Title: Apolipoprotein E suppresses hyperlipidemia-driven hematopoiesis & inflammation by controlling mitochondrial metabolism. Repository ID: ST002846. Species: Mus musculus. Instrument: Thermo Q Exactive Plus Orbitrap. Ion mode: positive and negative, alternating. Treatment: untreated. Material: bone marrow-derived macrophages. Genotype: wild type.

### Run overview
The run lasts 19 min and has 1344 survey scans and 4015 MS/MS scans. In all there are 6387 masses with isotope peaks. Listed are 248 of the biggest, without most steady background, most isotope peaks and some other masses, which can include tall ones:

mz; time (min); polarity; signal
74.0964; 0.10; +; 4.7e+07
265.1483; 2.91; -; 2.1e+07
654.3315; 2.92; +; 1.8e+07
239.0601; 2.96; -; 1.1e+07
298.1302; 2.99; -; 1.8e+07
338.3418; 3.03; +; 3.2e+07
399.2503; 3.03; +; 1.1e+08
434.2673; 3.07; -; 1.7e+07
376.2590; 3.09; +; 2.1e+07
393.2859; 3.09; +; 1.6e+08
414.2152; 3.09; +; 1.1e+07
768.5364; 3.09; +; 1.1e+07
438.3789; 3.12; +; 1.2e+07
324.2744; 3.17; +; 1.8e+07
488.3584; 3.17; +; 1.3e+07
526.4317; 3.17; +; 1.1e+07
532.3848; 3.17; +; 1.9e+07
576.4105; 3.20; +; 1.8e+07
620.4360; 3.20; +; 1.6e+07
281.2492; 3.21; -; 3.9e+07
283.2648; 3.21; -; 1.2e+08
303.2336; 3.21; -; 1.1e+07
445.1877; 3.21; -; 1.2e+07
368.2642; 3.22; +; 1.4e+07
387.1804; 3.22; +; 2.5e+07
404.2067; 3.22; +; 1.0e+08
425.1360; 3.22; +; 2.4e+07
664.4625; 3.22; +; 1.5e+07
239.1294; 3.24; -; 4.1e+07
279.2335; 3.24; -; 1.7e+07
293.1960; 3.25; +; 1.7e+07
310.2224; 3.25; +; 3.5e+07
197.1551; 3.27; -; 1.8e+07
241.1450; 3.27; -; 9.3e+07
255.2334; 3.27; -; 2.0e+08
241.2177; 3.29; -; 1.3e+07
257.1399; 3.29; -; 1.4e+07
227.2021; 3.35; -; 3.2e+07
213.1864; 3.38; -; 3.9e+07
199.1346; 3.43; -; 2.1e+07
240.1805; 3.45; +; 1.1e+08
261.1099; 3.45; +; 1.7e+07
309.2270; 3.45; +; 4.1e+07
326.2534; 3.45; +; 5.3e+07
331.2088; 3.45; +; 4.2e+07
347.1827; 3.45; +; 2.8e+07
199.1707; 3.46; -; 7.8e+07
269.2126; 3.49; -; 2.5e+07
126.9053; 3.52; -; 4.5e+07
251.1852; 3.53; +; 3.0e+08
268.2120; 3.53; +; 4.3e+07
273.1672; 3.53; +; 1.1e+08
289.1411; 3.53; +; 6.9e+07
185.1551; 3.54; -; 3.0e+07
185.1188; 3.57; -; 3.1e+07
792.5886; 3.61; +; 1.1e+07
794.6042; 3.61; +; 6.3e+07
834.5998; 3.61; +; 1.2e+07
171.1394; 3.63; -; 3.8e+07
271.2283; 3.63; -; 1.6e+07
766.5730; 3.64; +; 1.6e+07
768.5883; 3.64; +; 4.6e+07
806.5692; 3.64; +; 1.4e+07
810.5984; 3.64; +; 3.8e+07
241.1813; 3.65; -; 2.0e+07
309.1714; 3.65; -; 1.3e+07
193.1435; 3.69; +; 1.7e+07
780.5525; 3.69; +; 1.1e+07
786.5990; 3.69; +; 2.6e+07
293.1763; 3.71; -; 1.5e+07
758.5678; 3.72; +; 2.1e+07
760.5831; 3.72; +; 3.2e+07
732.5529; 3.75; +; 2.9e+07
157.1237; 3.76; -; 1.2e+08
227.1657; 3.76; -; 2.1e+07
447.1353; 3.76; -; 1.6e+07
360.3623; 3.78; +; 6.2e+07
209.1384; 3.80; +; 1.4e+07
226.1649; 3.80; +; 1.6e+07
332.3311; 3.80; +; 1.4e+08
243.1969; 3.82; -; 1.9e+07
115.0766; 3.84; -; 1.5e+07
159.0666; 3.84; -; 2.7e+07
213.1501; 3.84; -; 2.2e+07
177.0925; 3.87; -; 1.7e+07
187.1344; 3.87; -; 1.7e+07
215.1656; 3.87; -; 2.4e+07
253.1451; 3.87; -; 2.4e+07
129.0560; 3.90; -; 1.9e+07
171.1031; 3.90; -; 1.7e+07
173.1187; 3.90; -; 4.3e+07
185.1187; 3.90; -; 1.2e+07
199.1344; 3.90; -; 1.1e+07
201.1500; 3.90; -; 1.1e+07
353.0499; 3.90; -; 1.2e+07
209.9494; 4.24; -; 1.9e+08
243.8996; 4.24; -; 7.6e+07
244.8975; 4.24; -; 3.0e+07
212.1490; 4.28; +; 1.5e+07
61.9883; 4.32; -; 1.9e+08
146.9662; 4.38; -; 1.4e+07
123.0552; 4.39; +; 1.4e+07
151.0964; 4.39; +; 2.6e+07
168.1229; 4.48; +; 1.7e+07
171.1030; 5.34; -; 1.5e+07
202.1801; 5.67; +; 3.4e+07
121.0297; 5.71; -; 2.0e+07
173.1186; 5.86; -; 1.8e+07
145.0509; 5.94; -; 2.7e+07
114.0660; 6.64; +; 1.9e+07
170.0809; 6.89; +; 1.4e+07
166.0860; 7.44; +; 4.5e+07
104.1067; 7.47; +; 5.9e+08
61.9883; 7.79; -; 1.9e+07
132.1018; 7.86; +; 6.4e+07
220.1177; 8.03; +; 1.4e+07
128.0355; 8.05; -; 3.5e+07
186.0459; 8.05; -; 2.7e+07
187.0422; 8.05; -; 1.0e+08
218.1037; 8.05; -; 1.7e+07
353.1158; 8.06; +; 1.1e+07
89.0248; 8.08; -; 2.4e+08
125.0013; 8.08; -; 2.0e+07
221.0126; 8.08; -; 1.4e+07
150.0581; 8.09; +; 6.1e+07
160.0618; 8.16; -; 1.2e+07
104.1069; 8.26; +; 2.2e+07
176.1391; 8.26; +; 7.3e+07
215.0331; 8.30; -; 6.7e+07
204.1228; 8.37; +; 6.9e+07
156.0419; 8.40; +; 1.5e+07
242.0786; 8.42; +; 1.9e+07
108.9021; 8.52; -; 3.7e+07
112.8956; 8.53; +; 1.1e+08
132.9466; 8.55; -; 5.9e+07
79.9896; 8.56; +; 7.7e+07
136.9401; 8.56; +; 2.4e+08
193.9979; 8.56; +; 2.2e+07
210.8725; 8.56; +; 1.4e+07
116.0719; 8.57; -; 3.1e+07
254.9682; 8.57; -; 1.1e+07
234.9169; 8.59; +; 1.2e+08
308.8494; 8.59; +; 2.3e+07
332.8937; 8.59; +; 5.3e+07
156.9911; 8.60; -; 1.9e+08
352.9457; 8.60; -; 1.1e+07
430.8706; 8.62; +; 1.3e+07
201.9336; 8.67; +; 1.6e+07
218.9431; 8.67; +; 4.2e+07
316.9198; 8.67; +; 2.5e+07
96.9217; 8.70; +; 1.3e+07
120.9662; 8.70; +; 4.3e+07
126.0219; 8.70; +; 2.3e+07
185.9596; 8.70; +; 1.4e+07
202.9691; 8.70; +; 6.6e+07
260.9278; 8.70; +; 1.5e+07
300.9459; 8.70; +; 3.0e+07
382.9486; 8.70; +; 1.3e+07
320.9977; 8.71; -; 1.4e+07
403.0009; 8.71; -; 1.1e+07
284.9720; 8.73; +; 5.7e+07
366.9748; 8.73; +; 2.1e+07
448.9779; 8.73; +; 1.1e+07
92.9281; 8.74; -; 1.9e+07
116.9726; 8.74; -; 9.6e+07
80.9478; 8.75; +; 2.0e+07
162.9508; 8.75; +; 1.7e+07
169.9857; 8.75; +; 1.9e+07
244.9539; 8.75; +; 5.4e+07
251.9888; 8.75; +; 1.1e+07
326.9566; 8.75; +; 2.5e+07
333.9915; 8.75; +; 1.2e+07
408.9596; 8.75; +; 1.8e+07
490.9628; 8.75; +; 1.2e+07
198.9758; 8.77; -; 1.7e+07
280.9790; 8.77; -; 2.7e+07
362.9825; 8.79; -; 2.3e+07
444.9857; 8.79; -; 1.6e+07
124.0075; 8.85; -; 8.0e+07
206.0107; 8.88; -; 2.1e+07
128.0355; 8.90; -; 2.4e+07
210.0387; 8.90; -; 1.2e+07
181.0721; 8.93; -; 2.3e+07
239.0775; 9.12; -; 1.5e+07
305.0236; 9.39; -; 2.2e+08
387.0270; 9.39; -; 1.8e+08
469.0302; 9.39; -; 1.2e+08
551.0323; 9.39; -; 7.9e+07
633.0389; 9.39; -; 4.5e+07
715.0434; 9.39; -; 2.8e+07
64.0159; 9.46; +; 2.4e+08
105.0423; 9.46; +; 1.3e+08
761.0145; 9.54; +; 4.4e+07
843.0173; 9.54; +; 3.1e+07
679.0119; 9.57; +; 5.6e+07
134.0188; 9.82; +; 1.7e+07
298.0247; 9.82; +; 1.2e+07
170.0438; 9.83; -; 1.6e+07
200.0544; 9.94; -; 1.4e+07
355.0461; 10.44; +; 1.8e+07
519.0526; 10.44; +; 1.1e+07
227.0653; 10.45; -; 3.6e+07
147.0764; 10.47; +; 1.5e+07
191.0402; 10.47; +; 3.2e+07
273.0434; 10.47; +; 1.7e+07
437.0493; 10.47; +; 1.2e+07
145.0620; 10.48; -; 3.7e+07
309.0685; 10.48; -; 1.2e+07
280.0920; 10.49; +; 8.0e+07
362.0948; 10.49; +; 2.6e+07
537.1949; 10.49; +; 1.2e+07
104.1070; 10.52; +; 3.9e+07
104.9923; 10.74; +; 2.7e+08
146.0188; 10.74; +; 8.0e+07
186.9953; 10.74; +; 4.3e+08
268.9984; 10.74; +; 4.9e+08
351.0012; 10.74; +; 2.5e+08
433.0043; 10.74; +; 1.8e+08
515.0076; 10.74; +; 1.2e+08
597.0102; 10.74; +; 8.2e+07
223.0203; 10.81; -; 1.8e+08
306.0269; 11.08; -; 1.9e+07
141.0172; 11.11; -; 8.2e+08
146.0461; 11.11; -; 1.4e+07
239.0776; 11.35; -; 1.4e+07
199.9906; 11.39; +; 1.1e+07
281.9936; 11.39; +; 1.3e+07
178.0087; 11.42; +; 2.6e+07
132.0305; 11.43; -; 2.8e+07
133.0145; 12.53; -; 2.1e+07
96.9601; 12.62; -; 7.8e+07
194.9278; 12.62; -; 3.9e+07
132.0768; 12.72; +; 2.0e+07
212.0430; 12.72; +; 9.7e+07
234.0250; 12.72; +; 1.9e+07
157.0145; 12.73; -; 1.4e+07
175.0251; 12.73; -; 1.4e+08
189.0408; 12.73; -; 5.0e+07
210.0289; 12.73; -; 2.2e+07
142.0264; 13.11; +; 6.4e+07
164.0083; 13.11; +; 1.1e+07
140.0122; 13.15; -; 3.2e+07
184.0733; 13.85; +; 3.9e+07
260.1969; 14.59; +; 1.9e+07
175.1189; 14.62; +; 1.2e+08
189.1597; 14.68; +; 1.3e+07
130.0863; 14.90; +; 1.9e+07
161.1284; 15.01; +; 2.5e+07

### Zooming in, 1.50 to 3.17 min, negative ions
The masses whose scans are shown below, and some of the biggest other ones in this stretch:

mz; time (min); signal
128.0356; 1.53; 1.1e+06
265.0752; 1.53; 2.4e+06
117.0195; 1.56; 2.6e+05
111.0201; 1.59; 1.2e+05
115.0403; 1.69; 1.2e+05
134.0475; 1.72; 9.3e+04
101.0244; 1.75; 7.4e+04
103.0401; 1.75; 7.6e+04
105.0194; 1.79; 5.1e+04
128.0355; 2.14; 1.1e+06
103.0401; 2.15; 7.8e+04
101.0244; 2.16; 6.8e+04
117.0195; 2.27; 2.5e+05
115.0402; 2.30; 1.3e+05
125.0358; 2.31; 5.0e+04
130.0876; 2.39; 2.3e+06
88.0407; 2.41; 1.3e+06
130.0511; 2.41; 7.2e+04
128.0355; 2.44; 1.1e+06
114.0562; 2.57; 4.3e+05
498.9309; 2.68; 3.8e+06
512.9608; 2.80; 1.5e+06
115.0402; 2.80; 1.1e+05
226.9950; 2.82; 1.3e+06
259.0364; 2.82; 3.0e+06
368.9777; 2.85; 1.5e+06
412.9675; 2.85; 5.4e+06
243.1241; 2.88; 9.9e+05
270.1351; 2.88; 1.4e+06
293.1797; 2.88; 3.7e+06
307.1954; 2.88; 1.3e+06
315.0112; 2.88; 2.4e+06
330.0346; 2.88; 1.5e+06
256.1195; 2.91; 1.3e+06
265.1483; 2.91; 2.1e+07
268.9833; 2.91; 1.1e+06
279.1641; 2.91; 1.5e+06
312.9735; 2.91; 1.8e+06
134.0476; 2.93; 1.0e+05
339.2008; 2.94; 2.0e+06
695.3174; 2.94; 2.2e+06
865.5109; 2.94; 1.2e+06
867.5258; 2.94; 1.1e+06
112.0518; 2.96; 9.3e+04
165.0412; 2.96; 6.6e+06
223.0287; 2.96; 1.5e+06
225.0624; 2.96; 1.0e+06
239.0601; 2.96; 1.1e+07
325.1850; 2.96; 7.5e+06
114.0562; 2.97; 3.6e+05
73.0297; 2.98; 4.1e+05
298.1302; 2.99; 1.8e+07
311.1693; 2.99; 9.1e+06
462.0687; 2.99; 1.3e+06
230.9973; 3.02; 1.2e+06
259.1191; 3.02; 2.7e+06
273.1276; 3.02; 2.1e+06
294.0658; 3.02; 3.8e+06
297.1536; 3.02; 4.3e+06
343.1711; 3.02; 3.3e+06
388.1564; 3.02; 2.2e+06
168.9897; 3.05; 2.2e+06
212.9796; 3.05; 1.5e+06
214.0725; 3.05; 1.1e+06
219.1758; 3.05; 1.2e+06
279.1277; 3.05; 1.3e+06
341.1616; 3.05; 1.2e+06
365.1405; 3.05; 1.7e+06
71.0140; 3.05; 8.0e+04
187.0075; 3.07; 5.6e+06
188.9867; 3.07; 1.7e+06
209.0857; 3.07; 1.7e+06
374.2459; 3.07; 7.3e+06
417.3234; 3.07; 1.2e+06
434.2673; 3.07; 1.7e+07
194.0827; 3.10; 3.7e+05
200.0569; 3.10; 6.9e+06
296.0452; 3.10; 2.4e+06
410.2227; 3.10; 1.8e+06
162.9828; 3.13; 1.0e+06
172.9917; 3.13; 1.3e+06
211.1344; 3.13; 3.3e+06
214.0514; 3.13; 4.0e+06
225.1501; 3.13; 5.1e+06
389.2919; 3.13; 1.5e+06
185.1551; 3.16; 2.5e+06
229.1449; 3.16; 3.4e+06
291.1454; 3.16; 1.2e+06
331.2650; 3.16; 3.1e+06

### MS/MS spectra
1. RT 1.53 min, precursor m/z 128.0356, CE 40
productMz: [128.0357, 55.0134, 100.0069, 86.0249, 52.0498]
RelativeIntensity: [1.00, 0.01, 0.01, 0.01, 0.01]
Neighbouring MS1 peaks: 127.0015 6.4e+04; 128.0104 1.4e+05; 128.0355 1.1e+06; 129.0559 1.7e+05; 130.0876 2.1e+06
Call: Tentative composition C5H6NO3-.

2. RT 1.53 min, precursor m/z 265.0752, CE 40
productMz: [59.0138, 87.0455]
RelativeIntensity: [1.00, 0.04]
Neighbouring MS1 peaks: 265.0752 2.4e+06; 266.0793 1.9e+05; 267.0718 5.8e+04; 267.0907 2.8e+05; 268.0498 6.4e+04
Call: Formula candidates: C10H17O6S-, score 0.69; C13H14ClN2O2-, score 0.13; C12H14N2O3P-, score 0.13. If right, neutral C10H18O6S, [M-H]-. If C10H17O6S-: assigned ions: 87.0455 C4H7O2-, 59.0138 C2H3O2-.

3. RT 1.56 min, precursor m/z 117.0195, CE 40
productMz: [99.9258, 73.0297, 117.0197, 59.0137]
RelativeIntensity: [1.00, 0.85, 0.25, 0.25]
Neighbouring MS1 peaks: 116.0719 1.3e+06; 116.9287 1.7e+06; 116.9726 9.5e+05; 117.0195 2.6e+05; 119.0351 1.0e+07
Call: Composition C4H5O4-; not identified further. The spectrum may be mixed.
Peak assignments: 117.0197 = C4H5O4- (precursor); 73.0297 = C3H5O2- (CO2 lost); 59.0137 = C2H3O2- (C2H2O2 lost)

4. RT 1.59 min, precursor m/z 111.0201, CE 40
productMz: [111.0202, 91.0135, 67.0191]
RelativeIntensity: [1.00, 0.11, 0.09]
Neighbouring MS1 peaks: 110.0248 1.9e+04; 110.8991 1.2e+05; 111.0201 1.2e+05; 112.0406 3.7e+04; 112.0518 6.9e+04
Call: Composition C4H3N2O2-; not identified further. The spectrum may be mixed.

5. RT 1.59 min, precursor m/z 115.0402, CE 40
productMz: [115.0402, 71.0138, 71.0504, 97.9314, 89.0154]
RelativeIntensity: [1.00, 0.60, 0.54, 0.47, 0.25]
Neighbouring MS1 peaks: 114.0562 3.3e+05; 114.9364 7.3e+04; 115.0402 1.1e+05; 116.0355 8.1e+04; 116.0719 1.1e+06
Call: Composition C5H7O3-; not identified further.
Peak assignments: 115.0402 = C5H7O3- (precursor); 71.0504 = C4H7O- (CO2 lost); 71.0138 = C3H3O2- (C2H4O lost)

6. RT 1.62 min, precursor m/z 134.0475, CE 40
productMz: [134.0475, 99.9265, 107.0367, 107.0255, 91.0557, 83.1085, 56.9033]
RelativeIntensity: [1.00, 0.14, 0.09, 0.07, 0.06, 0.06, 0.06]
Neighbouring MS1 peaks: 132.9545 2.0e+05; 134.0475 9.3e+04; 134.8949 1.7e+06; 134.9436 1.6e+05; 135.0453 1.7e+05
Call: Composition C5H4N5-; not identified further.

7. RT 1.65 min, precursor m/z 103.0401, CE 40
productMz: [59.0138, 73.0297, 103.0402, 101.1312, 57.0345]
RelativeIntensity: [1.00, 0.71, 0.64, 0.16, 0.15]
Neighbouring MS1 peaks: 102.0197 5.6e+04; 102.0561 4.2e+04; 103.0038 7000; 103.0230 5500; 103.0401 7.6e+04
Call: Composition C4H7O3-; not identified further. Likely class: Organooxygen compounds.
Peak assignments: 103.0402 = C4H7O3- (precursor); 73.0297 = C3H5O2- (CH2O lost); 59.0138 = C2H3O2- (C2H4O lost); 57.0345 = C3H5O- (CH2O2 lost)

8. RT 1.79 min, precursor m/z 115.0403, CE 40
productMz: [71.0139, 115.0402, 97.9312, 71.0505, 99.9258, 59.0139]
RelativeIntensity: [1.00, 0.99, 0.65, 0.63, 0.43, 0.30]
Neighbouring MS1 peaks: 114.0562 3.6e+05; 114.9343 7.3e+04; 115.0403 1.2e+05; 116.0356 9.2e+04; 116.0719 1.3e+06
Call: Composition C5H7O3-; not identified further.
Peak assignments: 115.0402 = C5H7O3- (precursor); 71.0505 = C4H7O- (CO2 lost); 71.0139 = C3H3O2- (C2H4O lost); 59.0139 = C2H3O2- (C3H4O lost)

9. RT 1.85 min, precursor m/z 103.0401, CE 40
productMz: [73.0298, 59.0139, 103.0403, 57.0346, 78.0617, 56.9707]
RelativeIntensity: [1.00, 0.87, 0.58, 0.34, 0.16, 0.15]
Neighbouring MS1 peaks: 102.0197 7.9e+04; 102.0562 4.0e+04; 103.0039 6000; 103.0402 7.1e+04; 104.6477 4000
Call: Composition C4H7O3-; not identified further. Likely class: Organooxygen compounds.
Peak assignments: 103.0403 = C4H7O3- (precursor); 73.0298 = C3H5O2- (CH2O lost); 59.0139 = C2H3O2- (C2H4O lost); 57.0346 = C3H5O- (CH2O2 lost)

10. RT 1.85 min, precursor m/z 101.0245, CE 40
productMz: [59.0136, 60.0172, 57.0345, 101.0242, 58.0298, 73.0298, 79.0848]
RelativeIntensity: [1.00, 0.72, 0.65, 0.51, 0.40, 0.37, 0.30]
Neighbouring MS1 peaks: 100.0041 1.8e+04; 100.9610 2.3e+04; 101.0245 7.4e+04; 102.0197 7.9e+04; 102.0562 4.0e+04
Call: Composition C4H5O3-; not identified further.
Peak assignments: 101.0242 = C4H5O3- (precursor); 73.0298 = C3H5O2- (CO lost); 59.0136 = C2H3O2- (C2H2O lost); 57.0345 = C3H5O- (CO2 lost)

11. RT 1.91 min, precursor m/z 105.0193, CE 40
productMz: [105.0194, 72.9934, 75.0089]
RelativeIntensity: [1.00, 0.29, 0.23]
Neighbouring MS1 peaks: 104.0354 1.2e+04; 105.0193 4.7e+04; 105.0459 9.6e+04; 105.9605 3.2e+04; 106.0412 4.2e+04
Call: Composition C3H5O4-; not identified further. Likely class: Organooxygen compounds.
Peak assignments: 105.0194 = C3H5O4- (precursor); 75.0089 = C2H3O3- (CH2O lost); 72.9934 = C2HO3- (CH4O lost)

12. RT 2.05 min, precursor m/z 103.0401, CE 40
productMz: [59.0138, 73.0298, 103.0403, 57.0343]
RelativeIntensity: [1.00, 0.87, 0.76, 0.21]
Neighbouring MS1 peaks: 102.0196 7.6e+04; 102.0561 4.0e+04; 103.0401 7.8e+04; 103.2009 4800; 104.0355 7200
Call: Composition C4H7O3-; not identified further. Likely class: Organooxygen compounds.
Peak assignments: 103.0403 = C4H7O3- (precursor); 73.0298 = C3H5O2- (CH2O lost); 59.0138 = C2H3O2- (C2H4O lost); 57.0343 = C3H5O- (CH2O2 lost)

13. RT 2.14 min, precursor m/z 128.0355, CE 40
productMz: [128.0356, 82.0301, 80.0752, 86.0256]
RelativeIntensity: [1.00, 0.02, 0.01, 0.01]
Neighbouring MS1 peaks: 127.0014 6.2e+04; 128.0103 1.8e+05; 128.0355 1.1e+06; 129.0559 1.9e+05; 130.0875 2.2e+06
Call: Composition C5H6NO3-; not identified further.
Peak assignments: 128.0356 = C5H6NO3- (precursor); 86.0256 = C3H4NO2- (C2H2O lost); 82.0301 = C4H4NO- (CH2O2 lost)

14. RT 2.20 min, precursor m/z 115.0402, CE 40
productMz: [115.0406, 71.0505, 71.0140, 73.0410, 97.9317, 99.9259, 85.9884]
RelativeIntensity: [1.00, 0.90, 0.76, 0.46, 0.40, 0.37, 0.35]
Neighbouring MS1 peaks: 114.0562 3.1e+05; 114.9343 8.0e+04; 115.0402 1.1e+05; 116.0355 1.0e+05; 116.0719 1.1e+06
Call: Composition C5H7O3-; not identified further.
Peak assignments: 115.0406 = C5H7O3- (precursor); 71.0505 = C4H7O- (CO2 lost); 71.0140 = C3H3O2- (C2H4O lost)

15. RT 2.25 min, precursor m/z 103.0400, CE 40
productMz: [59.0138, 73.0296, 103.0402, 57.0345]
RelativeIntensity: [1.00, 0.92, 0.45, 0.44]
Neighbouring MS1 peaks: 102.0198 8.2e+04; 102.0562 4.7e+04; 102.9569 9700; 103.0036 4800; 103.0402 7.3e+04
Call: Composition C4H7O3-; not identified further. Likely class: Organooxygen compounds.
Peak assignments: 103.0402 = C4H7O3- (precursor); 73.0296 = C3H5O2- (CH2O lost); 59.0138 = C2H3O2- (C2H4O lost); 57.0345 = C3H5O- (CH2O2 lost)

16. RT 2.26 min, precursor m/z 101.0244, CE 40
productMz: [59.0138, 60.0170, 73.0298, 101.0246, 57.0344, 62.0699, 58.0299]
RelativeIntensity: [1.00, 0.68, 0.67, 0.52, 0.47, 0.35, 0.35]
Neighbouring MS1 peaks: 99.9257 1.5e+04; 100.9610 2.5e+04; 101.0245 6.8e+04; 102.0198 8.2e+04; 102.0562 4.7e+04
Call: Composition C4H5O3-; not identified further.
Peak assignments: 101.0246 = C4H5O3- (precursor); 73.0298 = C3H5O2- (CO lost); 59.0138 = C2H3O2- (C2H2O lost); 57.0344 = C3H5O- (CO2 lost)

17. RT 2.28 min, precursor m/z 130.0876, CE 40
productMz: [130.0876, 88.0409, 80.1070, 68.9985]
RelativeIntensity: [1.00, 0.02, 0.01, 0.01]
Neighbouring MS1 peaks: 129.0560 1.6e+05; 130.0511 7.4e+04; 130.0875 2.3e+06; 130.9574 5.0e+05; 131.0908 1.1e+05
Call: Composition C6H12NO2-; not identified further.
Peak assignments: 130.0876 = C6H12NO2- (precursor); 88.0409 = C3H6NO2- (C3H6 lost); 68.9985 = C3HO2-

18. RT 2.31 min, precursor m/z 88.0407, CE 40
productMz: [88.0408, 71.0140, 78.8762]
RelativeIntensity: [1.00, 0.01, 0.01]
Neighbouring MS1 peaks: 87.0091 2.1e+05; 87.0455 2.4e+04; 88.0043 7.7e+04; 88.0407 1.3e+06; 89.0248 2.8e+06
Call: Composition C3H6NO2-; not identified further. Possibly formed in the source.
Peak assignments: 88.0408 = C3H6NO2- (precursor); 71.0140 = C3H3O2- (NH3 lost)

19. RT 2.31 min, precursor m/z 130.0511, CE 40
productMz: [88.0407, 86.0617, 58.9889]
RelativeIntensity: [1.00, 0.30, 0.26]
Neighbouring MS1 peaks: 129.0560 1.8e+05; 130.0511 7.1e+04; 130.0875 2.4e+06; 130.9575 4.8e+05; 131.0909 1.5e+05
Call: Composition C5H8NO3-; not identified further. Likely class: Carboxylic acids and derivatives.
Peak assignments: 88.0407 = C3H6NO2- (C2H2O lost); 86.0617 = C4H8NO- (CO2 lost)

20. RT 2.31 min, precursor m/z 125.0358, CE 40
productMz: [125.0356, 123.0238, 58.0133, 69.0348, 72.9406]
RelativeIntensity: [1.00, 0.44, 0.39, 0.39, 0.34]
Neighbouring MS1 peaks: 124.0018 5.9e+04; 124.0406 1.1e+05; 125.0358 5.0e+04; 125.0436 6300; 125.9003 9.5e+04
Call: Composition C5H5N2O2-; not identified further. The spectrum may be mixed.

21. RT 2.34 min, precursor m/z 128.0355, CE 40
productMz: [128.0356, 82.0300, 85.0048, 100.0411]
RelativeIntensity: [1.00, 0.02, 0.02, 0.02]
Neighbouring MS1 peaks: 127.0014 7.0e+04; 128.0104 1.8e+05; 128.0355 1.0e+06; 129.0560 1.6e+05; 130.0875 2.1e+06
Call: Composition C5H6NO3-; not identified further.
Peak assignments: 128.0356 = C5H6NO3- (precursor); 100.0411 = C4H6NO2- (CO lost); 82.0300 = C4H4NO- (CH2O2 lost)

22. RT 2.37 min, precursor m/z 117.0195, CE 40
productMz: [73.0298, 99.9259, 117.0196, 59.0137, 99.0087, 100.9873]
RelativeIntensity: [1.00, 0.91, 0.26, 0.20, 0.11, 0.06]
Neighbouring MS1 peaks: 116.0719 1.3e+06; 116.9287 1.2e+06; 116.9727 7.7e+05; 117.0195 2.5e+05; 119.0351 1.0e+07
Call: Composition C4H5O4-; not identified further.
Peak assignments: 117.0196 = C4H5O4- (precursor); 100.9873 = C3HO4- (CH4 lost); 99.0087 = C4H3O3- (H2O lost); 73.0298 = C3H5O2- (CO2 lost); 59.0137 = C2H3O2- (C2H2O2 lost)

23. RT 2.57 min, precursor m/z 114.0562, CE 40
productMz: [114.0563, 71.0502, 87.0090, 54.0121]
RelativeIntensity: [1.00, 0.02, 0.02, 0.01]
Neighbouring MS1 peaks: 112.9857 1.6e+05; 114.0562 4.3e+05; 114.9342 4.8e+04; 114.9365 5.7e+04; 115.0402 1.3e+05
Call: Composition C5H8NO2-; not identified further.
Peak assignments: 114.0563 = C5H8NO2- (precursor); 71.0502 = C4H7O- (HNCO lost)

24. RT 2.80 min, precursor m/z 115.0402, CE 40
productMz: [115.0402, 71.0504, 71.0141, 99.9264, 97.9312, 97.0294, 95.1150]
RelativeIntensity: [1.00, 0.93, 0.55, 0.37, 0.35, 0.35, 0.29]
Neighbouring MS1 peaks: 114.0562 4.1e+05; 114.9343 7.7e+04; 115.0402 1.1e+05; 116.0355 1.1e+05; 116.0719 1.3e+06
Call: Composition C5H7O3-; not identified further.
Peak assignments: 115.0402 = C5H7O3- (precursor); 97.0294 = C5H5O2- (H2O lost); 71.0504 = C4H7O- (CO2 lost); 71.0141 = C3H3O2- (C2H4O lost)

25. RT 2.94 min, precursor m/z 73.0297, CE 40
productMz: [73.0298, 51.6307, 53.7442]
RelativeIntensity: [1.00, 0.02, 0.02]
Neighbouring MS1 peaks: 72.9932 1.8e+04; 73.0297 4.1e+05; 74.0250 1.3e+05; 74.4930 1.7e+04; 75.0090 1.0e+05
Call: Tentative composition C3H5O2-. Possibly formed in the source.

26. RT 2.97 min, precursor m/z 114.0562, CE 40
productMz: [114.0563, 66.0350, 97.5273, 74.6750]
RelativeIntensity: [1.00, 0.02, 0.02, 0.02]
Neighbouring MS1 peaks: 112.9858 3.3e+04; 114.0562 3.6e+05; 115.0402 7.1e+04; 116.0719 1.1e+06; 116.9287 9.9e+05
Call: Composition C5H8NO2-; not identified further. A better scan would help confirm this.

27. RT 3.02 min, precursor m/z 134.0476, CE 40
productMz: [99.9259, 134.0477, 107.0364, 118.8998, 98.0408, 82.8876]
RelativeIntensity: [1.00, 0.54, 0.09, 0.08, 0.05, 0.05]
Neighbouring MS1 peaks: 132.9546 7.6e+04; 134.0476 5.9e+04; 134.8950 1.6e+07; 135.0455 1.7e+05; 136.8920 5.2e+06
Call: Tentative composition C5H4N5-. Much of the strong signal is not assigned to this ion.

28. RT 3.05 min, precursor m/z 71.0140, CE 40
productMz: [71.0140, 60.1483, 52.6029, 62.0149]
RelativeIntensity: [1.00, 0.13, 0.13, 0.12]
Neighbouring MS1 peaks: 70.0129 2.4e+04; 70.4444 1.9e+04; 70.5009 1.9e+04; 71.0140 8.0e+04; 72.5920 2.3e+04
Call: Composition C3H3O2-; not identified further. Possibly formed in the source.

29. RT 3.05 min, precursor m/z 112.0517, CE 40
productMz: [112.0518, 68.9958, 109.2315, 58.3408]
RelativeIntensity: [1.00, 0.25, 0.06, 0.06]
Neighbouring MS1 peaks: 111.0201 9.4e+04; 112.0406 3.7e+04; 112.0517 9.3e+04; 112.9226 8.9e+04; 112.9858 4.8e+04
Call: Composition C4H6N3O-; not identified further. A better scan would help confirm this.

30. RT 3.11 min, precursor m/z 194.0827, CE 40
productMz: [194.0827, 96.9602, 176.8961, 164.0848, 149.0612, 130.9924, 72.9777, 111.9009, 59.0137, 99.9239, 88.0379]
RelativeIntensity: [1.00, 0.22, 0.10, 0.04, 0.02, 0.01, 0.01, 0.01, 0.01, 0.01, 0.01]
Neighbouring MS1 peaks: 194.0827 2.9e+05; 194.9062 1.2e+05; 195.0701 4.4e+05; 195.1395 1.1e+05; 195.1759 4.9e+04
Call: Tentative composition C10H12NO3-.

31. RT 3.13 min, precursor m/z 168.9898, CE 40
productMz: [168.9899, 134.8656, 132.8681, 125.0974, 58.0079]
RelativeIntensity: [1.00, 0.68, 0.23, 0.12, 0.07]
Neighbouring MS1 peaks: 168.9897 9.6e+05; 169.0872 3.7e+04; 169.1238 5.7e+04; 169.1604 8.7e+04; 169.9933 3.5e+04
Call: Reads as inorganic or metal-containing ion.

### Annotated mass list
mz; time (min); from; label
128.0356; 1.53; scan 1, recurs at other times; tentatively C5H6NO3- (perhaps background, or a peak's tail)
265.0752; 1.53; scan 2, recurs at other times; no label (perhaps background, or a peak's tail)
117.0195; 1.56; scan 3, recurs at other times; C4H5O4- (the spectrum may be mixed) (perhaps background, or a peak's tail)
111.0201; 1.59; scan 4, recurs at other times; probably C4H3N2O2- (the spectrum may be mixed) (perhaps background, or a peak's tail)
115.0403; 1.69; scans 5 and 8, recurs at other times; C5H7O3- (perhaps background, or a peak's tail)
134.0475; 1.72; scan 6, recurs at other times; probably C5H4N5- (perhaps background, or a peak's tail)
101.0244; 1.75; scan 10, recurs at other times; C4H5O3- (perhaps background, or a peak's tail)
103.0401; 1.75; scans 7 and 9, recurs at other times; C4H7O3- (perhaps background, or a peak's tail)
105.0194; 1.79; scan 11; C3H5O4-
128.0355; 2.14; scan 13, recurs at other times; C5H6NO3- (perhaps background, or a peak's tail)
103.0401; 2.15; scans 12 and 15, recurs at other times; C4H7O3- (perhaps background, or a peak's tail)
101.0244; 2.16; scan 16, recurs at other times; C4H5O3- (perhaps background, or a peak's tail)
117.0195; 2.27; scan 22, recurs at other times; C4H5O4- (perhaps background, or a peak's tail)
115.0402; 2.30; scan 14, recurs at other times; C5H7O3- (perhaps background, or a peak's tail)
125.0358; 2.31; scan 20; probably C5H5N2O2- (the spectrum may be mixed)
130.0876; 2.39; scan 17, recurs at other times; C6H12NO2- (perhaps background, or a peak's tail)
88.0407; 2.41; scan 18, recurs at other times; probably C3H6NO2- (perhaps background, or a peak's tail)
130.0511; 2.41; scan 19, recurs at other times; C5H8NO3- (perhaps background, or a peak's tail)
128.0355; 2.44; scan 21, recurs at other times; C5H6NO3- (perhaps background, or a peak's tail)
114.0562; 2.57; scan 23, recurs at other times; C5H8NO2- (perhaps background, or a peak's tail)
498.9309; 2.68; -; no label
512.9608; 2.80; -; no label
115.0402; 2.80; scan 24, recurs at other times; C5H7O3- (perhaps background, or a peak's tail)
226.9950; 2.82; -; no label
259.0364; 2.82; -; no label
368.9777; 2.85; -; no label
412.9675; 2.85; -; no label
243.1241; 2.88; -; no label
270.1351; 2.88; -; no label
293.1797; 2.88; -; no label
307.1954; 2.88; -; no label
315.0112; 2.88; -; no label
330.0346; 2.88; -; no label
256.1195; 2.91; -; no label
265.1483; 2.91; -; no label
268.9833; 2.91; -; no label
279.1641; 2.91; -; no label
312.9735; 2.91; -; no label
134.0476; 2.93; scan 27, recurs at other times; tentatively C5H4N5- (the spectrum may be mixed) (perhaps background, or a peak's tail)
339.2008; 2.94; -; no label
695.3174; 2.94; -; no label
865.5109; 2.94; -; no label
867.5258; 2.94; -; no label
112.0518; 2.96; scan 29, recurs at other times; probably C4H6N3O- (perhaps background, or a peak's tail)
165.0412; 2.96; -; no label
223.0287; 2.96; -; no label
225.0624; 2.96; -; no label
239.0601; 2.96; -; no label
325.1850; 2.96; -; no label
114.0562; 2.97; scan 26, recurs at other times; probably C5H8NO2- (perhaps background, or a peak's tail)
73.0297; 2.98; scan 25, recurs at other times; tentatively C3H5O2- (perhaps background, or a peak's tail)
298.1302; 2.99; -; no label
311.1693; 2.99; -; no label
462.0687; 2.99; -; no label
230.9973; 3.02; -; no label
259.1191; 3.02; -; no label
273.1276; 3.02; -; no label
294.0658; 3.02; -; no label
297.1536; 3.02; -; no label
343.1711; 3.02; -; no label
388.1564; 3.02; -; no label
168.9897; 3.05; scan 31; probably an inorganic or metal-containing ion
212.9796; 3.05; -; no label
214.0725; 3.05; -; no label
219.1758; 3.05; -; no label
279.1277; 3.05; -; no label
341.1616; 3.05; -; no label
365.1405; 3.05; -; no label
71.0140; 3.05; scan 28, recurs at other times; probably C3H3O2- (perhaps background, or a peak's tail)
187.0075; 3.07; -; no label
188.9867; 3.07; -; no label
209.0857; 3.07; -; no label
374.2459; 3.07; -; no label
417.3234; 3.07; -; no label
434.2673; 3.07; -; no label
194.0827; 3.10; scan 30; tentatively C10H12NO3-
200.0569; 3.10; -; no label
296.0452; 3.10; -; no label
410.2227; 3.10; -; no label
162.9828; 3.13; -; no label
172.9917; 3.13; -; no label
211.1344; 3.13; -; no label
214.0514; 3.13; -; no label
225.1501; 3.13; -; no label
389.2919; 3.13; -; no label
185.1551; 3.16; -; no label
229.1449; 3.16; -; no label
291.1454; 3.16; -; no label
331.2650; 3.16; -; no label